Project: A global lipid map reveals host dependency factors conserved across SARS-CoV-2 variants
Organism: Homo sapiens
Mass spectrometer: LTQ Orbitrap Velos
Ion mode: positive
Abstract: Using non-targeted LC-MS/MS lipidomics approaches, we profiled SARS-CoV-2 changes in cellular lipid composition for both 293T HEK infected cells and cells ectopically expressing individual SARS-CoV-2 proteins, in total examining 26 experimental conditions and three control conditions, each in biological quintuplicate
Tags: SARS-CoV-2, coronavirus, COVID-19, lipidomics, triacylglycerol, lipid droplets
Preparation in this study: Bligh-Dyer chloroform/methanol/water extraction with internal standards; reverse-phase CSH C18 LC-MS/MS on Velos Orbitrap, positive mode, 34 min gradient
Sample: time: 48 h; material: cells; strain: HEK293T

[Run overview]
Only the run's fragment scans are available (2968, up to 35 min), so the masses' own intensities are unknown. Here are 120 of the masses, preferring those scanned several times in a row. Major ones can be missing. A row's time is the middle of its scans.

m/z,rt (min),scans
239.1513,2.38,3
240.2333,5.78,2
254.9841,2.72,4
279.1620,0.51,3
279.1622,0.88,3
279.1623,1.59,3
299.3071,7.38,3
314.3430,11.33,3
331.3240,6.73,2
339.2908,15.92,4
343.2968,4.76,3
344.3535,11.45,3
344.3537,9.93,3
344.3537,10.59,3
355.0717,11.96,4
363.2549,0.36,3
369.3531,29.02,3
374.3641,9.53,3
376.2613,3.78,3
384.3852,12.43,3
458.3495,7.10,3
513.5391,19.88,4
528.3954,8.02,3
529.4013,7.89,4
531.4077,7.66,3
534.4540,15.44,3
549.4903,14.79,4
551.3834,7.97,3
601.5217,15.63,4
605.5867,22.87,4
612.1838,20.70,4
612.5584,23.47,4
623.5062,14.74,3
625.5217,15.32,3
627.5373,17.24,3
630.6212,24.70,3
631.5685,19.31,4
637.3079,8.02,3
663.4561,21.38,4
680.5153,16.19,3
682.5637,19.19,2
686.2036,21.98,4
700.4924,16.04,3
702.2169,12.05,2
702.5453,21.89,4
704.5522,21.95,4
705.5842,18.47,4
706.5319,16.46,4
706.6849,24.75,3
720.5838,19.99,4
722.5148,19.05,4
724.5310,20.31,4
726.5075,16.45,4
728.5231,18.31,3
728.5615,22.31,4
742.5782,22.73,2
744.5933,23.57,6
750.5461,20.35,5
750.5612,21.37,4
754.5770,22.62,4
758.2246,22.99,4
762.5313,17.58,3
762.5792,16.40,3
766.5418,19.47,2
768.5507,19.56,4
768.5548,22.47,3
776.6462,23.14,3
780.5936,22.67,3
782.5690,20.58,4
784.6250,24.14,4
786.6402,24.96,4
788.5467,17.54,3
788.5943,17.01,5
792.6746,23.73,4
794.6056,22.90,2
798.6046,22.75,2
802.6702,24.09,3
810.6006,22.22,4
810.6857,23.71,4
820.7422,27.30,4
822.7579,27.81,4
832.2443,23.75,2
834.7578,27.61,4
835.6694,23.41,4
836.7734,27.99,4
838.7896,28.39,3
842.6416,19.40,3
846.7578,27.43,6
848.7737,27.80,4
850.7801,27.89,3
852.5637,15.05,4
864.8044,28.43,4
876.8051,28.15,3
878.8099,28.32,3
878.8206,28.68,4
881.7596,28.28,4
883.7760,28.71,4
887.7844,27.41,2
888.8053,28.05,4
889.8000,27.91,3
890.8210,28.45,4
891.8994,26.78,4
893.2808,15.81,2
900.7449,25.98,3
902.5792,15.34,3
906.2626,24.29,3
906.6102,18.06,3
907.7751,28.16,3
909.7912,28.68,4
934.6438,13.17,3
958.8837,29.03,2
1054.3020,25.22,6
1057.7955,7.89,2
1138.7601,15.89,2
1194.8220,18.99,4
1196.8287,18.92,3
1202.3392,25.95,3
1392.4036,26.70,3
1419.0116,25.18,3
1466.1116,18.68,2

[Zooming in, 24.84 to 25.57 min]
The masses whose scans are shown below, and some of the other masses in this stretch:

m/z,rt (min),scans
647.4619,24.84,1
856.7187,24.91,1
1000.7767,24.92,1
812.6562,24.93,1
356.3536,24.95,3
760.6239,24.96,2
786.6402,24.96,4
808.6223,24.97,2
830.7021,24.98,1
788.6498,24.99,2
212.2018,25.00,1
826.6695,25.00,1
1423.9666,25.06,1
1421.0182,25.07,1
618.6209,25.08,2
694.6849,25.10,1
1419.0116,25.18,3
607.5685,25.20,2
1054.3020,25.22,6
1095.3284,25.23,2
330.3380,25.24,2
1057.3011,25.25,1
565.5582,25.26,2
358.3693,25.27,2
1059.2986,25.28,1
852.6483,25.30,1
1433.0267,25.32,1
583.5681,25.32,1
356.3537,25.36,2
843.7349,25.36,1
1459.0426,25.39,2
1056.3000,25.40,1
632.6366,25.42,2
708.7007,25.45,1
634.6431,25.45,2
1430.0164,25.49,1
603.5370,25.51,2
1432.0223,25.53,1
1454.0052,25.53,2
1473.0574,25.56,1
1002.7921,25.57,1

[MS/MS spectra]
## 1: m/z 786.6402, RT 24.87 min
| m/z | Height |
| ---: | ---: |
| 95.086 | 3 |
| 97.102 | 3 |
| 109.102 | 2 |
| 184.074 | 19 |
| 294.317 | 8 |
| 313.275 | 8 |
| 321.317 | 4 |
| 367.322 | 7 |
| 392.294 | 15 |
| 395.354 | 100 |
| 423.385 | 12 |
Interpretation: A weak lead: PE O-40:2, C45H88NO7P, [M+H]+.
Annotated peaks: 184.074 C5H15NO4P+ | 294.317 C20H40N+ | 313.275 C19H37O3+ | 321.317 C22H41O+ | 367.322 C23H43O3+ | 392.294 C20H43NO4P+ | 395.354 C25H47O3+ | 423.385 C27H51O3+

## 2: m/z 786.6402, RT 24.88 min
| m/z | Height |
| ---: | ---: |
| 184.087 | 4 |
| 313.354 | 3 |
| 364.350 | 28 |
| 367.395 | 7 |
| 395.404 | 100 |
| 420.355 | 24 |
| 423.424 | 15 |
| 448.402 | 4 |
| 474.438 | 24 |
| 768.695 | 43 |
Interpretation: Ion formula C45H89NO7P+; adduct and structure open. This scan alone may not settle the call. Much of the strong signal is not assigned to this ion.

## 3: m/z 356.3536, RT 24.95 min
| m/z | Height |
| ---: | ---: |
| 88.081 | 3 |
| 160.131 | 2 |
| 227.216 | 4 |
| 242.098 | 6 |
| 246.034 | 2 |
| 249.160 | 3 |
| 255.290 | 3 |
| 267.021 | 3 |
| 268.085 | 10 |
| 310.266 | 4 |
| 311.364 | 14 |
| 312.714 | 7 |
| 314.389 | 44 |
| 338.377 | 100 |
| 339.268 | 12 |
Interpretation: Ion formula C22H46NO2+; adduct and structure open. Much of the strong signal is not assigned to this ion.

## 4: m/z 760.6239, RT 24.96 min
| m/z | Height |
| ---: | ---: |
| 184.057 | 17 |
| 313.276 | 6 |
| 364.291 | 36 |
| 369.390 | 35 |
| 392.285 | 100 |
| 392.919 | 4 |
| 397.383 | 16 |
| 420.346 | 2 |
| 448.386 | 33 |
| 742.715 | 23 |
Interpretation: Ion formula probably C43H87NO7P+. This scan alone may not settle the call.
Annotated peaks: 397.383 C29H49+

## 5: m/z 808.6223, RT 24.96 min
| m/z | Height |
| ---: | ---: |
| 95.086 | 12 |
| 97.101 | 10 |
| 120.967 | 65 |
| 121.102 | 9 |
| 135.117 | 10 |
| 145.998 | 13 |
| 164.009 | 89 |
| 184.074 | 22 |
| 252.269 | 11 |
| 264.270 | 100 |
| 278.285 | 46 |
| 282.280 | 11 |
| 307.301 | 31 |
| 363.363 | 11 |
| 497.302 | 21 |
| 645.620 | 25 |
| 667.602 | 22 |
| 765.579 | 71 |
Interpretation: Comes out with scan 1, and the two masses fit one molecule, C45H88NO7P, as [M+H]+ there and [M+Na]+ here. That would make the ion C45H88NNaO7P+.
Annotated peaks: 95.086 C7H11+ | 97.101 C7H13+ | 121.102 C9H13+ | 135.117 C10H15+ | 145.998 C2H6NNaO3P+ | 164.009 C2H8NNaO4P+ | 252.269 C17H34N+ | 264.270 C18H34N+ | 278.285 C19H36N+ | 282.280 C18H36NO+ | 307.301 C21H39O+ | 363.363 C25H47O+ | 497.302 C25H47NaO6P+ | 667.602 C43H80NaO3+ | 765.579 C43H83NaO7P+ loss of C2H5N

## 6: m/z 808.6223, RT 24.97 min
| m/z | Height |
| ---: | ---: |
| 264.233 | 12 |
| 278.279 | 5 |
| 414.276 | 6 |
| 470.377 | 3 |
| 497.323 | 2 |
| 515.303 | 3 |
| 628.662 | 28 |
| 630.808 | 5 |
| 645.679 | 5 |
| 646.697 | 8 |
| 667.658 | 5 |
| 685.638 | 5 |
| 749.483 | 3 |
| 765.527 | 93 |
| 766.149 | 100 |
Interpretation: Elutes with scan 1, and together they fit one molecule, C45H88NO7P, as [M+H]+ there and [M+Na]+ here. Going by this scan only: Ion formula probably C47H87NO7P+. This scan alone may not settle the call. Much of the strong signal is not assigned to this ion.

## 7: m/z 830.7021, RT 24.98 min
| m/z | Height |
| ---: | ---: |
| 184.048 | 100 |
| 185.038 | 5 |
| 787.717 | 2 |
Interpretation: Ion formula C48H97NO7P+; adduct and structure open. This scan alone may not settle the call. Much of the strong signal is not assigned to this ion.

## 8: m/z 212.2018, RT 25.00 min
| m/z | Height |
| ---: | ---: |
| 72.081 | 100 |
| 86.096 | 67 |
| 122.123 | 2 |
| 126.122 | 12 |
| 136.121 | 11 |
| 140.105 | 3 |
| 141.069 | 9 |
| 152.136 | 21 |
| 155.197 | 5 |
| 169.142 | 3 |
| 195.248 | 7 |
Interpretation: Ion formula probably C13H26NO+.

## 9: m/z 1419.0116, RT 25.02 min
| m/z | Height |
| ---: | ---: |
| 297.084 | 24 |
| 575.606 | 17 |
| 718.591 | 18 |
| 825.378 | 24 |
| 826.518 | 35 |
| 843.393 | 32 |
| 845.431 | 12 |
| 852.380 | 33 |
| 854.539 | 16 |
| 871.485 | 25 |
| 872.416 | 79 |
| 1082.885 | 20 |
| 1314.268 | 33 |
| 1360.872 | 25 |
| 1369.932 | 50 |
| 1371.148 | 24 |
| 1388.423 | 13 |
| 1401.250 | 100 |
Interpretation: Ion formula probably C77H146NO17P2+. Much of the strong signal is not assigned to this ion.

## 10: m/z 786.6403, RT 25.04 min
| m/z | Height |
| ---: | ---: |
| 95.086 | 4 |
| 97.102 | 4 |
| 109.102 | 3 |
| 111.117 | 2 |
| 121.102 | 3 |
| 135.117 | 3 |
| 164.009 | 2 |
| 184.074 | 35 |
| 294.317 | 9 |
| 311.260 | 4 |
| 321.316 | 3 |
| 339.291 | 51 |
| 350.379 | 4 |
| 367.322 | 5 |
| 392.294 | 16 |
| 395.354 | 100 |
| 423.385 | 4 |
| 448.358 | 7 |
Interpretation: A weak lead: PE O-40:2, C45H88NO7P, [M+H]+.
Annotated peaks: 95.086 C7H11+ | 184.074 C5H15NO4P+ | 294.317 C20H40N+ | 311.260 C19H35O3+ | 339.291 C21H39O3+ | 350.379 C24H48N+ | 367.322 C23H43O3+ | 392.294 C20H43NO4P+ | 395.354 C25H47O3+ | 423.385 C27H51O3+ | 448.358 C24H51NO4P+

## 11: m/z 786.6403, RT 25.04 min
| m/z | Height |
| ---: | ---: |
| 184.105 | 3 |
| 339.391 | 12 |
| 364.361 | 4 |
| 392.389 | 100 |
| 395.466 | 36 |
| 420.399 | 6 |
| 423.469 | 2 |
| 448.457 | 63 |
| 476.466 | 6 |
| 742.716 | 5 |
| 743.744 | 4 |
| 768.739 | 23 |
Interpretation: A weak lead: PE 40:0, C45H90NO8P, [M+H-H2O]+.

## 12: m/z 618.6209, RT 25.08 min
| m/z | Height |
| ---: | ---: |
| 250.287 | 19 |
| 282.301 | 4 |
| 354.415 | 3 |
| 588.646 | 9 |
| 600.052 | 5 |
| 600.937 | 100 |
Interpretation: Reads as inorganic or metal-containing ion.

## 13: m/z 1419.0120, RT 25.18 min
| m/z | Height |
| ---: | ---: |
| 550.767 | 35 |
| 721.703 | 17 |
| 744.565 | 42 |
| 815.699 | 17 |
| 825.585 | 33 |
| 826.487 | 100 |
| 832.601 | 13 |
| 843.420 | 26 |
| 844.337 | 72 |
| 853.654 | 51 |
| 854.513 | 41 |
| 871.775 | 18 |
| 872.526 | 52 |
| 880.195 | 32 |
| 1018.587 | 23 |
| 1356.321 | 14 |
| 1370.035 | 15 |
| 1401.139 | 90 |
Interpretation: Ion formula probably C77H146NO17P2+. Much of the strong signal is not assigned to this ion.

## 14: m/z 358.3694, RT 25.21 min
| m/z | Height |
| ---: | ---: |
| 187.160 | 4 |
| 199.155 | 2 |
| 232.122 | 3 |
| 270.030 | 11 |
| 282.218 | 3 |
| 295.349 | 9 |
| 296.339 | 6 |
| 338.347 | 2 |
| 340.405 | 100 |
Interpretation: Ion formula probably C22H48NO2+.

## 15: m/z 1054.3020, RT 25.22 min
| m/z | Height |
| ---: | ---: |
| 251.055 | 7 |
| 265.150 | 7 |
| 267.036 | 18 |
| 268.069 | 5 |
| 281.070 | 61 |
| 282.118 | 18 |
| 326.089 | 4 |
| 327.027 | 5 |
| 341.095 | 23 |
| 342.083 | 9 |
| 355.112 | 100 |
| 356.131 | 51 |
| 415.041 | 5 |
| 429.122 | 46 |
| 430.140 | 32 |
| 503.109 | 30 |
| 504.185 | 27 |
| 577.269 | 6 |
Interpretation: Reads as siloxane background ion. This scan alone may not settle the call.

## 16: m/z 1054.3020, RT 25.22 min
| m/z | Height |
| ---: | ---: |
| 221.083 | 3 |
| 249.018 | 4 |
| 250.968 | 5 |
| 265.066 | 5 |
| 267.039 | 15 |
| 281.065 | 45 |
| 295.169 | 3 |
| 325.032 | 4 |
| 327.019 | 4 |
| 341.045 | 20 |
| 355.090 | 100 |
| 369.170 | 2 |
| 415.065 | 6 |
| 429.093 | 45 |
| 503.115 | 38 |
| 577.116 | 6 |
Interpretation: Reads as siloxane background ion. This scan alone may not settle the call.

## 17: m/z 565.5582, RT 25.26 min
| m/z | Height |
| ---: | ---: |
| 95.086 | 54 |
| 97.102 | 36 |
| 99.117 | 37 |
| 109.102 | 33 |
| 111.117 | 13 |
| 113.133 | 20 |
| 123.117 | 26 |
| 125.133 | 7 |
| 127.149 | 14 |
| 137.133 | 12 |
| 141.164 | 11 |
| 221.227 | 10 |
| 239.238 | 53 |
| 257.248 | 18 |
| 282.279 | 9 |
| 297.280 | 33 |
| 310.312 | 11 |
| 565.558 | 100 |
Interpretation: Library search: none. Ranked ion formulas (unconfirmed): C37H73O3+, score 0.84. Top candidate: [M+H]+ of C37H72O3. If C37H73O3+: fragment formulas: 297.280 C19H37O2+, 257.248 C16H33O2+, 239.238 C16H31O+, 221.227 C16H29+, 141.164 C10H21+, 137.133 C10H17+, 127.149 C9H19+, 125.133 C9H17+, 123.117 C9H15+, 113.133 C8H17+, 111.117 C8H15+, 109.102 C8H13+, 99.117 C7H15+, 97.102 C7H13+, 95.086 C7H11+.

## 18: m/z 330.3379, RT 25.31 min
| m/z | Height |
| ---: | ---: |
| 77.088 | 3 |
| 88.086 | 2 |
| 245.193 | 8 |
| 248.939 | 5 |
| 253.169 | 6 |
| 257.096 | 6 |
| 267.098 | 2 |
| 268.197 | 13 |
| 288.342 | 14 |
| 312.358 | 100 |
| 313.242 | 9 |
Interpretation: Ion formula probably C20H44NO2+. Much of the strong signal is not assigned to this ion.

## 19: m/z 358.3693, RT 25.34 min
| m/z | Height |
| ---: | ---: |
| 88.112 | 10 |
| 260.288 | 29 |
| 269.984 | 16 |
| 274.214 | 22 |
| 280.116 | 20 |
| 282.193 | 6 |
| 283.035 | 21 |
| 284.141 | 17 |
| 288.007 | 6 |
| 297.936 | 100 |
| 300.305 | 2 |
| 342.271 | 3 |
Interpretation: Ion formula probably C22H48NO2+.

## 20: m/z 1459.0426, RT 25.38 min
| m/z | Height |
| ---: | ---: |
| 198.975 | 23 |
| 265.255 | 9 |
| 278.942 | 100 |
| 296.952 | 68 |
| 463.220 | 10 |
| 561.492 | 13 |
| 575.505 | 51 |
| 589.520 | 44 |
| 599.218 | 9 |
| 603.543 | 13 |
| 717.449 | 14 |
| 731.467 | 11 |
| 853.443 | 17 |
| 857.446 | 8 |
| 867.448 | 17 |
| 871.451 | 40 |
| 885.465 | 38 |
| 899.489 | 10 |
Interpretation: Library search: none. No confident formula.

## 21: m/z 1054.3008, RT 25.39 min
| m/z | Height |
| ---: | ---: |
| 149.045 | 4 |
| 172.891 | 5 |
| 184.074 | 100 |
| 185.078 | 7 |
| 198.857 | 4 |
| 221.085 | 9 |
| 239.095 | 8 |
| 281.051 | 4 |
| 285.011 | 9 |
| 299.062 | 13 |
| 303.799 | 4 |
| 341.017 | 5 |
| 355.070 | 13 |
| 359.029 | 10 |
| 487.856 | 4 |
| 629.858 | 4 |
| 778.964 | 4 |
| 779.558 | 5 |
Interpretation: Reads as siloxane background ion. This scan alone may not settle the call.

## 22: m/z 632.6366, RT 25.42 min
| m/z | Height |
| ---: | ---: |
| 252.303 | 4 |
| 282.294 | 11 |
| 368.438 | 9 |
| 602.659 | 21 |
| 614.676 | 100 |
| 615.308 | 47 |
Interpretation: Ion formula C42H82NO2+; adduct and structure open. This scan alone may not settle the call. Much of the strong signal is not assigned to this ion.

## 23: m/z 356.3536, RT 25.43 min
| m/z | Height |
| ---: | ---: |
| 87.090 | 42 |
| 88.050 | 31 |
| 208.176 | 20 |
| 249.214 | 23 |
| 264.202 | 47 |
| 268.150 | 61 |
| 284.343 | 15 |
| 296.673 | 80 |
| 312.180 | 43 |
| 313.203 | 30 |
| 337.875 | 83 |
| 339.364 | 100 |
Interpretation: Ion formula C22H46NO2+; adduct and structure open. Much of the strong signal is not assigned to this ion.

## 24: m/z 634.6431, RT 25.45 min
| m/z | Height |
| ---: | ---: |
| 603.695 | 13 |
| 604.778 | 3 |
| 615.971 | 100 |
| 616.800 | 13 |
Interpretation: Ion formula probably C42H82NO2+. The selected precursor is its M+2 isotope peak.

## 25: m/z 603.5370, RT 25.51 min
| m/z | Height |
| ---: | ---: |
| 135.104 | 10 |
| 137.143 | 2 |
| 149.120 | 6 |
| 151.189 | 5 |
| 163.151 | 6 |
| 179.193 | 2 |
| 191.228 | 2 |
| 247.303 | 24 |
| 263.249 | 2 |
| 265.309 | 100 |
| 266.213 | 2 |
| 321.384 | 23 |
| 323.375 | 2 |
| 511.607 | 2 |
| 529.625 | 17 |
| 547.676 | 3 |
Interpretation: Ion formula C39H71O4+; adduct and structure open. This scan alone may not settle the call. Much of the strong signal is not assigned to this ion.

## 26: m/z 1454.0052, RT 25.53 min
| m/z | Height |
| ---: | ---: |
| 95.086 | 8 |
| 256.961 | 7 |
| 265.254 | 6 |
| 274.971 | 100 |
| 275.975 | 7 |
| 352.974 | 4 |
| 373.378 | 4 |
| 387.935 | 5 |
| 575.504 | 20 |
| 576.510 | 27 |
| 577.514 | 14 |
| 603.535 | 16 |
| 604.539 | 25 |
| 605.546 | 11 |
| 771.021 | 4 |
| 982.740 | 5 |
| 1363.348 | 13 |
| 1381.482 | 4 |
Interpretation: Ion formula probably C79H146NaO17P2+. The selected precursor is its M+2 isotope peak.

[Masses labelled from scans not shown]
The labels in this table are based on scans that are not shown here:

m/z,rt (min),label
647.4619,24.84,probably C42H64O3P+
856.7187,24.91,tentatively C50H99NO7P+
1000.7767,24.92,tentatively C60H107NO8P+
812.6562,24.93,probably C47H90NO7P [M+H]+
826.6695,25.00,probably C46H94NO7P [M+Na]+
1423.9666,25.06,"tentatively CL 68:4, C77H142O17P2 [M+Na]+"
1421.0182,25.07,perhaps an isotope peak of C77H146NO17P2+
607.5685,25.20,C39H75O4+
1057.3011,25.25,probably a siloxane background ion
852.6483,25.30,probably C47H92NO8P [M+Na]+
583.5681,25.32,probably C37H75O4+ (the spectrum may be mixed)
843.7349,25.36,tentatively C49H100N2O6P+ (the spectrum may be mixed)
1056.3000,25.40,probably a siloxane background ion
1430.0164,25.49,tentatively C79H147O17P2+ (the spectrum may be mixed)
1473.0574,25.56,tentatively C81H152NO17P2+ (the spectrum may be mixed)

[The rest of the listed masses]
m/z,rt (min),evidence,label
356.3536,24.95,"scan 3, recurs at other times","probably C22H46NO2+ (the spectrum may be mixed) (perhaps background, or a peak's tail)"
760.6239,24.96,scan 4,tentatively C43H87NO7P+
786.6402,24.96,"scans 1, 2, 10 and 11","tentatively PE O-40:2, C45H88NO7P [M+H]+"
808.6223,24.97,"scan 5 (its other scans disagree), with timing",probably [M+Na]+ of the molecule that gives 786.6402 (tentatively PE O-40:2)
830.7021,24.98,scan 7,probably C48H97NO7P+ (the spectrum may be mixed)
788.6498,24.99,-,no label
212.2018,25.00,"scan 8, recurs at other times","tentatively C13H26NO+ (perhaps background, or a peak's tail)"
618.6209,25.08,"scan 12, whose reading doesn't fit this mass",no label
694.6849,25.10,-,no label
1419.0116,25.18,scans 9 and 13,tentatively C77H146NO17P2+ (the spectrum may be mixed)
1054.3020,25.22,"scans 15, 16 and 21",probably a siloxane background ion
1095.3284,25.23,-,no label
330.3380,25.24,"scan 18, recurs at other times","tentatively C20H44NO2+ (the spectrum may be mixed) (perhaps background, or a peak's tail)"
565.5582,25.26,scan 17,no label
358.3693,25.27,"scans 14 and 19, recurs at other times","tentatively C22H48NO2+ (perhaps background, or a peak's tail)"
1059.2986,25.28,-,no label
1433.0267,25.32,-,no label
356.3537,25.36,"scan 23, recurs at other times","probably C22H46NO2+ (the spectrum may be mixed) (perhaps background, or a peak's tail)"
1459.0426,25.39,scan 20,no label
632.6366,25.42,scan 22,probably C42H82NO2+ (the spectrum may be mixed)
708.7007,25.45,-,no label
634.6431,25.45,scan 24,perhaps an isotope peak of C42H82NO2+
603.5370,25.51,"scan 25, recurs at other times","probably C39H71O4+ (the spectrum may be mixed) (perhaps background, or a peak's tail)"
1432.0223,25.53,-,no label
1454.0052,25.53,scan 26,perhaps an isotope peak of C79H146NaO17P2+
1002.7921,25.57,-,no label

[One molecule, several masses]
- At 24.96 min, 2 masses probably come from one molecule, tentatively PE O-40:2 (C45H88NO7P): 786.6402 [M+H]+ and 808.6223 [M+Na]+.